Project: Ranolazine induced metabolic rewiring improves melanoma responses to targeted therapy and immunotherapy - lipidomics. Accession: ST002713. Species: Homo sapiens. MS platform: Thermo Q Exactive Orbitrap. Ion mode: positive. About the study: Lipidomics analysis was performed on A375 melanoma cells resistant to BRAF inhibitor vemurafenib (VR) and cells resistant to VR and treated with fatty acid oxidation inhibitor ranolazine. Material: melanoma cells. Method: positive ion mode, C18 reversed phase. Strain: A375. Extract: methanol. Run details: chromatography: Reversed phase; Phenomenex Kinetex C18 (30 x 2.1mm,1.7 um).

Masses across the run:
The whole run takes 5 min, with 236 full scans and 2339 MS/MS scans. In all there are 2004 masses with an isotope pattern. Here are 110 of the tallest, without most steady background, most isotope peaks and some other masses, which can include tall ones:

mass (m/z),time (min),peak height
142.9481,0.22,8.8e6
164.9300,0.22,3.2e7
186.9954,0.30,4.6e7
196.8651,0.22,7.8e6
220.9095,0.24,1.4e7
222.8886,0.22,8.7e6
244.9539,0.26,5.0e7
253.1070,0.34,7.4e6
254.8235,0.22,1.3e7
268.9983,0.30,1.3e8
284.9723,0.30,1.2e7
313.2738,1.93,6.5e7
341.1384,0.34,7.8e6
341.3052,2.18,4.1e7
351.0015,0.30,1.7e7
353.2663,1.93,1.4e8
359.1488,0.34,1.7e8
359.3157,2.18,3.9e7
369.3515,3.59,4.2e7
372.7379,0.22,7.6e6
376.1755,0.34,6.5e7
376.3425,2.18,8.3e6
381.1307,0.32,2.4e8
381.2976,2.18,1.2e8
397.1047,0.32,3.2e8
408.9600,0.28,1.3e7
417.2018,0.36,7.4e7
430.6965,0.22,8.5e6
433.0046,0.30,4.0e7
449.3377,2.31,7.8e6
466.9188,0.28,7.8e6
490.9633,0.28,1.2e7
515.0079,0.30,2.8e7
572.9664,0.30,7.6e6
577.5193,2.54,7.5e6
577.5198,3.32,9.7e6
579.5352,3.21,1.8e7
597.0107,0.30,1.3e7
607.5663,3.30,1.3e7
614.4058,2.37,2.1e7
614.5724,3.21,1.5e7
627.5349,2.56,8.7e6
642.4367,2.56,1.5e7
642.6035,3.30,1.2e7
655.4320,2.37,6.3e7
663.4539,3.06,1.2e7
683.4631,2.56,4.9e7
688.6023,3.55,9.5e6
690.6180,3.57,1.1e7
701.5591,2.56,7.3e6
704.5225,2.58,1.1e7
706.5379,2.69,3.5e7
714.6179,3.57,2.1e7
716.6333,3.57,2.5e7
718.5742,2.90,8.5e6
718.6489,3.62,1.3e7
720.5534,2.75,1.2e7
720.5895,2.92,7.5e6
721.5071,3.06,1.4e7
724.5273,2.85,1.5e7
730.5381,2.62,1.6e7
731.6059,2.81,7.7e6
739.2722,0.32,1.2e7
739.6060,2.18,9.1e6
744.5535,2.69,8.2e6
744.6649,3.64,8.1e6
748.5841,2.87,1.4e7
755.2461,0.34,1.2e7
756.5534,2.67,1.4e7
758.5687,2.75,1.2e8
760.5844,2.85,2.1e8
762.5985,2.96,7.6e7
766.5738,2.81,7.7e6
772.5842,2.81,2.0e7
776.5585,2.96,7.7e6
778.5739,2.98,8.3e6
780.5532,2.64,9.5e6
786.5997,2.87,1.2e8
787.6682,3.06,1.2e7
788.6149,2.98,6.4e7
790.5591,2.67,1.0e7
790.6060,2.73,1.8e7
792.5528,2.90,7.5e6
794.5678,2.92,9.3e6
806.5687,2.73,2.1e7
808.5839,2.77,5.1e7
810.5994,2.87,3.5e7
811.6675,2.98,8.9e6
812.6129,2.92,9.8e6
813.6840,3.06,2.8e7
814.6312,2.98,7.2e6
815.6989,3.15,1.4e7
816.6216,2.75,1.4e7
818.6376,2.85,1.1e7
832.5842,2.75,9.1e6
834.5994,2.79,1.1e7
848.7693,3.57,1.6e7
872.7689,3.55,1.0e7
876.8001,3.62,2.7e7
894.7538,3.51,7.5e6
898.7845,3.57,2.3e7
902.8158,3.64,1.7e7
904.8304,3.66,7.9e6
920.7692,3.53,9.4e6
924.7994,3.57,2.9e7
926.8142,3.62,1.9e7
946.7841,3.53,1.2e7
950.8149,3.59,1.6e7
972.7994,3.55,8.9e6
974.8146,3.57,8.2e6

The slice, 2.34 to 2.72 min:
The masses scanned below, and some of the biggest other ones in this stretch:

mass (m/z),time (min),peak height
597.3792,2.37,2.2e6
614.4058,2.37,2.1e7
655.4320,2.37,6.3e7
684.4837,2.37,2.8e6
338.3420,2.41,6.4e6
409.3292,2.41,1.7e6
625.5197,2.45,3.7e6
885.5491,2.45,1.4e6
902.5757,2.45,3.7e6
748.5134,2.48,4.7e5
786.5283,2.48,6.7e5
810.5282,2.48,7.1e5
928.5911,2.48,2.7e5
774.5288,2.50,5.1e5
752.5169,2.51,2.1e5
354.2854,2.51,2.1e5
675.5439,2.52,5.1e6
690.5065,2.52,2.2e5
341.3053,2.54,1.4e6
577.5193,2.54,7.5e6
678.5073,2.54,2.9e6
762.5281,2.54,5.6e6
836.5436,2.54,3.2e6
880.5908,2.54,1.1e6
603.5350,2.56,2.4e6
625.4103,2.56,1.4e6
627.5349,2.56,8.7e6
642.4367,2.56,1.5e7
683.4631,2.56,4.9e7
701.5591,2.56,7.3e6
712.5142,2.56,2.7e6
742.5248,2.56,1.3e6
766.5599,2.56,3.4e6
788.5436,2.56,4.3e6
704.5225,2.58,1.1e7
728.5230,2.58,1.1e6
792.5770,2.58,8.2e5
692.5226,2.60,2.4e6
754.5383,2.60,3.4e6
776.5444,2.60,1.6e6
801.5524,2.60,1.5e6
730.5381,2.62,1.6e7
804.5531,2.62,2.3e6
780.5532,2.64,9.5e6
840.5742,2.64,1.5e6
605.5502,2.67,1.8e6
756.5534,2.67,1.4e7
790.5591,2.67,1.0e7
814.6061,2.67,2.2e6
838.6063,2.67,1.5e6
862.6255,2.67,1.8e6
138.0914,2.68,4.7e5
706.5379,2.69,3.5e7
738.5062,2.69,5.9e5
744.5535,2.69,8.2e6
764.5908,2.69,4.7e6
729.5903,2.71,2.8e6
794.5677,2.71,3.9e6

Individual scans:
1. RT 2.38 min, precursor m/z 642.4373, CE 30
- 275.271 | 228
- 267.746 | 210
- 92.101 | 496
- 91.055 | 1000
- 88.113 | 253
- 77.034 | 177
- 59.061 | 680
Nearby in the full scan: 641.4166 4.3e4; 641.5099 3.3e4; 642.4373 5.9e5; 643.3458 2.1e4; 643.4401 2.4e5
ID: Ion formula C38H60NO7+; adduct and structure open. A better scan would help confirm this. Much of the strong signal is not assigned to this ion.

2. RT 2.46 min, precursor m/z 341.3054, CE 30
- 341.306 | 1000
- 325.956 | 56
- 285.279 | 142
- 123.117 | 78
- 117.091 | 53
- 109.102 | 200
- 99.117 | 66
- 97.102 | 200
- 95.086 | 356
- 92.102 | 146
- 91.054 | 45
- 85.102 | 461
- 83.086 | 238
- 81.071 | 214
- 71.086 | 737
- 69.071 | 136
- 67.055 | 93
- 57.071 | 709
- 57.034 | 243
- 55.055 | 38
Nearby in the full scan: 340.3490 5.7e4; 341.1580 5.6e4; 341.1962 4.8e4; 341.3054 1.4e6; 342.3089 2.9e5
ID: Ion formula C21H41O3+; adduct and structure open. Likely class: Glycerolipids.

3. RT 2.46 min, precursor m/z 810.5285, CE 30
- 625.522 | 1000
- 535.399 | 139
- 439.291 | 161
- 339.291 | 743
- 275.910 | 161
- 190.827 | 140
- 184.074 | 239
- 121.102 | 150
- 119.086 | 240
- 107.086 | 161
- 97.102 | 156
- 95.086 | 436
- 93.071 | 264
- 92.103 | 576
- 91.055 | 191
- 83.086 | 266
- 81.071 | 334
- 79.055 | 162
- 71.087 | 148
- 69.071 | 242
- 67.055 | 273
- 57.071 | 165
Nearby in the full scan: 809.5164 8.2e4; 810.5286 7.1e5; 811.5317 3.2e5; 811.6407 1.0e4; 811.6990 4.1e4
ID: PS 38:5, C44H76NO10P, [M+H]+; phosphatidylserine by its class-specific fragments. Sum composition; the individual chains are not resolved.

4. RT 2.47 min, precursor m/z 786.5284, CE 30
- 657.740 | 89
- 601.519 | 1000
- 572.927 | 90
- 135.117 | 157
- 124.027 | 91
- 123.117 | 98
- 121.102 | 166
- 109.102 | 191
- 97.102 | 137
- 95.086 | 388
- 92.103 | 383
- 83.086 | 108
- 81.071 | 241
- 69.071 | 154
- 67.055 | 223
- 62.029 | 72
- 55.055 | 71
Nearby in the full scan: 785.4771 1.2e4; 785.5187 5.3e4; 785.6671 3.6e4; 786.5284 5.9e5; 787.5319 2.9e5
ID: Lipid: PS 36:3 (C42H76NO10P, [M+H]+). Sum composition; the individual chains are not resolved.

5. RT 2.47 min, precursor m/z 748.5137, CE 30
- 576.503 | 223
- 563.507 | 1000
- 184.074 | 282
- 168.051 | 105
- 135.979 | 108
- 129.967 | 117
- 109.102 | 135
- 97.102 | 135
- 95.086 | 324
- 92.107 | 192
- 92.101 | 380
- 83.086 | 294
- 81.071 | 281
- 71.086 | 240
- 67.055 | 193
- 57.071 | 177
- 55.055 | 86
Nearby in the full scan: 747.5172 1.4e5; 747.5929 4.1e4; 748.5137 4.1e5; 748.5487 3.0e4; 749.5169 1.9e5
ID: [M+H]+ of PS 33:1, C39H74NO10P (rule-based lipid annotation). Only the total of carbons and double bonds is known.

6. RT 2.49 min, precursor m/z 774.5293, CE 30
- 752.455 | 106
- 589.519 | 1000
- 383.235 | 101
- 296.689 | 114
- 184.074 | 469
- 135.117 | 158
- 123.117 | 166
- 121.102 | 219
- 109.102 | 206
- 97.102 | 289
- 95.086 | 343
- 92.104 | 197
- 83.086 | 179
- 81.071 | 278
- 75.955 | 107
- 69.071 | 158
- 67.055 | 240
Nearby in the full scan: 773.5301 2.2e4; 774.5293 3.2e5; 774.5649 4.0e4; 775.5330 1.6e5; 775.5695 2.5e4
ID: phosphatidylserine; PS 35:2; C41H76NO10P; [M+H]+. Only the total of carbons and double bonds is known.

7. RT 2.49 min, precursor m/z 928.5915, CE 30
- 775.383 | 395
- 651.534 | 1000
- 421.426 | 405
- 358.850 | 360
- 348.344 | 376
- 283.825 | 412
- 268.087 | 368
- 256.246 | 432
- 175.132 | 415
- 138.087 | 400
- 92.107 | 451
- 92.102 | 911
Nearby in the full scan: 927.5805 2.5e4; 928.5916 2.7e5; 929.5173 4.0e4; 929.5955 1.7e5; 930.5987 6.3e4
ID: phosphatidylinositol; PI 40:6; C49H83O13P; [M+NH4]+.

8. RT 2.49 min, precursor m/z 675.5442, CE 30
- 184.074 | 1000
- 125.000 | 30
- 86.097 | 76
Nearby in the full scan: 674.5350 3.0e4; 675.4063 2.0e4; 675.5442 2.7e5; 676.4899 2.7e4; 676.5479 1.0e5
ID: Assigned ions: 184.074 C5H15NO4P+, 86.097 C5H12N+. Level 3: SM 32:1;O2 | C37H75N2O6P | [M+H]+.

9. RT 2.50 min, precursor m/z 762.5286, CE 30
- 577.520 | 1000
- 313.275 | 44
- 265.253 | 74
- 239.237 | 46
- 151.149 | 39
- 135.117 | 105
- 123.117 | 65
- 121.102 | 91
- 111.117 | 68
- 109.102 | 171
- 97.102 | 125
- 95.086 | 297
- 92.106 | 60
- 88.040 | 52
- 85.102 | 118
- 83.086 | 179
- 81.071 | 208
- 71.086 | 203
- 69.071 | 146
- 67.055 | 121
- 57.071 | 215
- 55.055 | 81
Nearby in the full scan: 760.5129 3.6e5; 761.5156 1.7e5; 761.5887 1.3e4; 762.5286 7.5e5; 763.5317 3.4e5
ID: [M+H]+ of PS 34:1, C40H76NO10P (rule-based lipid annotation). Only the total of carbons and double bonds is known.

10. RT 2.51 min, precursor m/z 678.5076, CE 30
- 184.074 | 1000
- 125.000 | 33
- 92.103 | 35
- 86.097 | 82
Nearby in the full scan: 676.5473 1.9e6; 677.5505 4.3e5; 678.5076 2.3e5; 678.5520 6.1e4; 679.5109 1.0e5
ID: PC 28:0, C36H72NO8P, [M+H]+; phosphatidylcholine by its class-specific fragments.

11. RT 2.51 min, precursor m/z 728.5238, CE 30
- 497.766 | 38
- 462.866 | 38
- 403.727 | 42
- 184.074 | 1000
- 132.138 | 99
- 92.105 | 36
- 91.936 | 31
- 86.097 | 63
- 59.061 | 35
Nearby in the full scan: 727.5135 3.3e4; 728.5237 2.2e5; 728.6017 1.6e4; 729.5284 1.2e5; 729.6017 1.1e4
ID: PC 32:3, C40H74NO8P, [M+H]+; phosphatidylcholine by its class-specific fragments. Only the total of carbons and double bonds is known.

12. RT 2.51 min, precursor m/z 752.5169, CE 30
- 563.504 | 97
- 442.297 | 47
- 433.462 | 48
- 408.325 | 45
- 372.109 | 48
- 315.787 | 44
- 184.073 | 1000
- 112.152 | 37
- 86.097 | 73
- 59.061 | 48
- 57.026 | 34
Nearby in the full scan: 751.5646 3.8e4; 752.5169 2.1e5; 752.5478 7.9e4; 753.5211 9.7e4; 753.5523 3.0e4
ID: Tentative composition C40H76NNaO8P+. This ion alone may not settle the call.

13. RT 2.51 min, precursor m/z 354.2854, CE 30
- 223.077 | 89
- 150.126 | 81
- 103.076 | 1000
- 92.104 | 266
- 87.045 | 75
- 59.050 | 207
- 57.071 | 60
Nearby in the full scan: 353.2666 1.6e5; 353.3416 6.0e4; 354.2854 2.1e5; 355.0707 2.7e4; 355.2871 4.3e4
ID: C17H40NO6+; most likely C17H36O6 as [M+NH4]+. No structure assigned. Likely class: Organooxygen compounds.
Structure candidates for C17H36O6 [M+NH4]+, most likely first:
  CCCCOCCOCCOCOCCOCCOCCCC 24%
  not listed 76%

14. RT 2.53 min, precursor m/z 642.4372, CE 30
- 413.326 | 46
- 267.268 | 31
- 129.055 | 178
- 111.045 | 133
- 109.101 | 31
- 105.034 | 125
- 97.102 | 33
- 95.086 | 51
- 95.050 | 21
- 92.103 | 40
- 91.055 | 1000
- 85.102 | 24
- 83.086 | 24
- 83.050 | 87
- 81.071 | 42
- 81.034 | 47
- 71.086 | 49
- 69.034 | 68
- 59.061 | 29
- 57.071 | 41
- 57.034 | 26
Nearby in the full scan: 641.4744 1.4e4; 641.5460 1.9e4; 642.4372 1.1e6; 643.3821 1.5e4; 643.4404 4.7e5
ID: C38H60NO7+; most likely C38H56O7 as [M+NH4]+. No structure assigned.
Structure candidates for C38H56O7 [M+NH4]+, most likely first:
  CCCCCCCCCCCCCCCCCC(=O)OCC(O)C1OC(c2ccccc2)OC2COC(c3ccccc3)OC21 11%
  CC(C)CCCCCCCCCCCCCCC(=O)OCC(O)C1OC(c2ccccc2)OC2COC(c3ccccc3)OC21 4%
  not listed 85%

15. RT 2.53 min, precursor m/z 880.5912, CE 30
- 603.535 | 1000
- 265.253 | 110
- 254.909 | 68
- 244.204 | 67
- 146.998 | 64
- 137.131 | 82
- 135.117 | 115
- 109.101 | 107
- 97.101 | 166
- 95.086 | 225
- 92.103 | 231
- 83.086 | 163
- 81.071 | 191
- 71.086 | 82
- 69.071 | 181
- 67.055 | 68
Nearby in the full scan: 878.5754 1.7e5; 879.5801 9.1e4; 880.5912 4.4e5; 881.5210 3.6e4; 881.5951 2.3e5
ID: Lipid: PI 36:2 (C45H83O13P, [M+NH4]+). Sum composition; the individual chains are not resolved.

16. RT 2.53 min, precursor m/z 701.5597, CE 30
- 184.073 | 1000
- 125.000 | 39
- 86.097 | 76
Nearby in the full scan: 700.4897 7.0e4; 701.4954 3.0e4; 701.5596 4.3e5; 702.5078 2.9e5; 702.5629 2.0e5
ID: Assigned ions: 184.073 C5H15NO4P+, 86.097 C5H12N+. Level 3: SM 34:2;O2 | C39H77N2O6P | [M+H]+. Only the total of carbons and double bonds is known.

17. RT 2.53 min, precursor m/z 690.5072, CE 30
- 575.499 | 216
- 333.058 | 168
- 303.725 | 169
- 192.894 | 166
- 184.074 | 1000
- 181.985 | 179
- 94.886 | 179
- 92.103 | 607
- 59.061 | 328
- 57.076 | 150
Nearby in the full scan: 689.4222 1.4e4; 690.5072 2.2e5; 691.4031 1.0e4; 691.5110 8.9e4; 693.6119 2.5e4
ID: Peaks explained: 184.074 C5H15NO4P+, 181.985 C3H5NO6P+. Lipid: PC 29:1 (C37H72NO8P, [M+H]+).

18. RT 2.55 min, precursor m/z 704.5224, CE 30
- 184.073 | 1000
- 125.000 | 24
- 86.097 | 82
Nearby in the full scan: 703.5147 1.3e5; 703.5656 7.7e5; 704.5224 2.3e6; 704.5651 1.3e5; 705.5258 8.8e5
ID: Assigned ions: 184.073 C5H15NO4P+, 86.097 C5H12N+. [M+H]+ of PC 30:1, C38H74NO8P (rule-based lipid annotation).

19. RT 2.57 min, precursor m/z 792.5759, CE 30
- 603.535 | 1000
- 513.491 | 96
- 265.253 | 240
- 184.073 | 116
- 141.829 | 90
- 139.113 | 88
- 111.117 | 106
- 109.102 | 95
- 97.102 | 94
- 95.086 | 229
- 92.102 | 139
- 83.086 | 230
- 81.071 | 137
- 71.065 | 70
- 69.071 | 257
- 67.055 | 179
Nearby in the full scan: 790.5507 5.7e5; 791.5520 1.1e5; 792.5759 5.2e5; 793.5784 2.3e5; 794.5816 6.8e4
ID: PG 36:2, C42H79O10P, [M+NH4]+; phosphatidylglycerol (or its isomer BMP) by its class-specific fragments.

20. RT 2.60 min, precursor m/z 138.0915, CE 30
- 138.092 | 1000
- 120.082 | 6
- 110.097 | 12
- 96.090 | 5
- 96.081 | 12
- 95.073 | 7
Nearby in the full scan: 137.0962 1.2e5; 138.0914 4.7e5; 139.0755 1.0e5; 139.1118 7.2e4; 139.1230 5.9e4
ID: C8H12NO+; most likely C8H11NO as [M+H]+. No structure assigned.

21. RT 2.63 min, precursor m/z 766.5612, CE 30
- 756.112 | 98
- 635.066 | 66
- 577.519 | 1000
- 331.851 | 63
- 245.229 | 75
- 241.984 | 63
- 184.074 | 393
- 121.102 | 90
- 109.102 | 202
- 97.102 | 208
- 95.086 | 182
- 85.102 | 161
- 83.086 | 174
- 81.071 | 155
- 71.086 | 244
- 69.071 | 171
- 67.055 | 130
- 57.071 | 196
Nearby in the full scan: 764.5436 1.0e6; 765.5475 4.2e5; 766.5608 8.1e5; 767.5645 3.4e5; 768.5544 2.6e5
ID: Ion formula C40H81NO10P+; adduct and structure open. Likely class: Glycerophospholipids.

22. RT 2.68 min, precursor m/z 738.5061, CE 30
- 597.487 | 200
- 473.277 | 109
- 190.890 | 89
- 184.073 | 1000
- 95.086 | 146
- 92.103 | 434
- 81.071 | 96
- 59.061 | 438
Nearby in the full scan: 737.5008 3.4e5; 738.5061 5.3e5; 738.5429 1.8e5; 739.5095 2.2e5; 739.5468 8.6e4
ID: Assigned ions: 184.073 C5H15NO4P+, 95.086 C7H11+. Tentative composition C41H73NO8P+.

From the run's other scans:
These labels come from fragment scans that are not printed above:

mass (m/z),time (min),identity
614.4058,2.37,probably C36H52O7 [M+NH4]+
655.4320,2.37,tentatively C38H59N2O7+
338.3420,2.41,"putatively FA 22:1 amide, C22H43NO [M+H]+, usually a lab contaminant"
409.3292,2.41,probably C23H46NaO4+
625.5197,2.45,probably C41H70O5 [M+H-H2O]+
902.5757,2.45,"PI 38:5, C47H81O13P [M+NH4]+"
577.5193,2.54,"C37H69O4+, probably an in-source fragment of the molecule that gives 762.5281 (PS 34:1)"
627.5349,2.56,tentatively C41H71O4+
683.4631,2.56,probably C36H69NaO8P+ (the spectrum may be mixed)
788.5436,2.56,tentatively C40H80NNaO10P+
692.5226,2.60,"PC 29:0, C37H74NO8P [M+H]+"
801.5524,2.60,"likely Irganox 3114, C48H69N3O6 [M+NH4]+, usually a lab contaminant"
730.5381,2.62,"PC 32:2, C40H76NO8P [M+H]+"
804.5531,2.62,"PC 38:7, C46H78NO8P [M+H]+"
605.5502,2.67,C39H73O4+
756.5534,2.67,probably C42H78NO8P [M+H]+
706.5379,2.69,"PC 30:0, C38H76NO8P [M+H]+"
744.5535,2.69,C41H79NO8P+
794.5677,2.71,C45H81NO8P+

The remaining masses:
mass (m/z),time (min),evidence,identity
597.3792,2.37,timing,probably [M+H]+ of the molecule that gives 614.4058 (C36H52O7)
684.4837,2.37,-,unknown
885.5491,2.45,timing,probably [M+H]+ of the molecule that gives 902.5757 (PI 38:5)
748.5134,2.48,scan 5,"PS 33:1, C39H74NO10P [M+H]+"
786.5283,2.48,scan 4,"PS 36:3, C42H76NO10P [M+H]+"
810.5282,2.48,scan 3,"PS 38:5, C44H76NO10P [M+H]+"
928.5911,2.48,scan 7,"PI 40:6, C49H83O13P [M+NH4]+"
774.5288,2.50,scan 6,"PS 35:2, C41H76NO10P [M+H]+"
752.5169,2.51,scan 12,tentatively C40H76NNaO8P+
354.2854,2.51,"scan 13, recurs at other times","probably C17H36O6 [M+NH4]+ (perhaps background, or a peak's tail)"
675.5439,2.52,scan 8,"SM 32:1;O2, C37H75N2O6P [M+H]+"
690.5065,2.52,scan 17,"PC 29:1, C37H72NO8P [M+H]+"
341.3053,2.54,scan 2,C21H41O3+
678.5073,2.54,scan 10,"PC 28:0, C36H72NO8P [M+H]+"
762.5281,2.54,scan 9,"PS 34:1, C40H76NO10P [M+H]+"
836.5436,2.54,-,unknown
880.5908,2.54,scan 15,"PI 36:2, C45H83O13P [M+NH4]+"
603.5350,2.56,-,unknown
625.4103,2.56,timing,probably [M+H]+ of the molecule that gives 642.4367 (C38H56O7)
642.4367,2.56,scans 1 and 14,probably C38H56O7 [M+NH4]+
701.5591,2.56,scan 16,"SM 34:2;O2, C39H77N2O6P [M+H]+"
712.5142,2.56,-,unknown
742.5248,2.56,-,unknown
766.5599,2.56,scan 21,C40H81NO10P+
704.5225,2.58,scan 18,"PC 30:1, C38H74NO8P [M+H]+"
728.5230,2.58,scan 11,"PC 32:3, C40H74NO8P [M+H]+"
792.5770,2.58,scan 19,"PG 36:2 or its isomer BMP, C42H79O10P [M+NH4]+"
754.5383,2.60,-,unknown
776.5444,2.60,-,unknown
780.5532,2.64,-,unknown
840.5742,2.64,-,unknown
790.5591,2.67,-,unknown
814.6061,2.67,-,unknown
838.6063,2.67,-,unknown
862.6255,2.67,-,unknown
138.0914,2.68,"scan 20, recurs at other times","probably C8H11NO [M+H]+ (perhaps background, or a peak's tail)"
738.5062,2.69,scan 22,tentatively C41H73NO8P+
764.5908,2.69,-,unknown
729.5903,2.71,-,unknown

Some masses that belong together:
- At 2.37 min, 2 masses probably come from one molecule, C36H52O7: 614.4058 [M+NH4]+ and 597.3792 [M+H]+.
- At 2.45 min, 2 masses probably come from one molecule, PI 38:5 (C47H81O13P): 902.5757 [M+NH4]+ and 885.5491 [M+H]+.
- At 2.54 min, 2 masses probably come from one molecule, PS 34:1 (C40H76NO10P): 762.5281 [M+H]+ and 577.5193 fragment.
- At 2.56 min, 2 masses probably come from one molecule, C38H56O7: 642.4367 [M+NH4]+ and 625.4103 [M+H]+.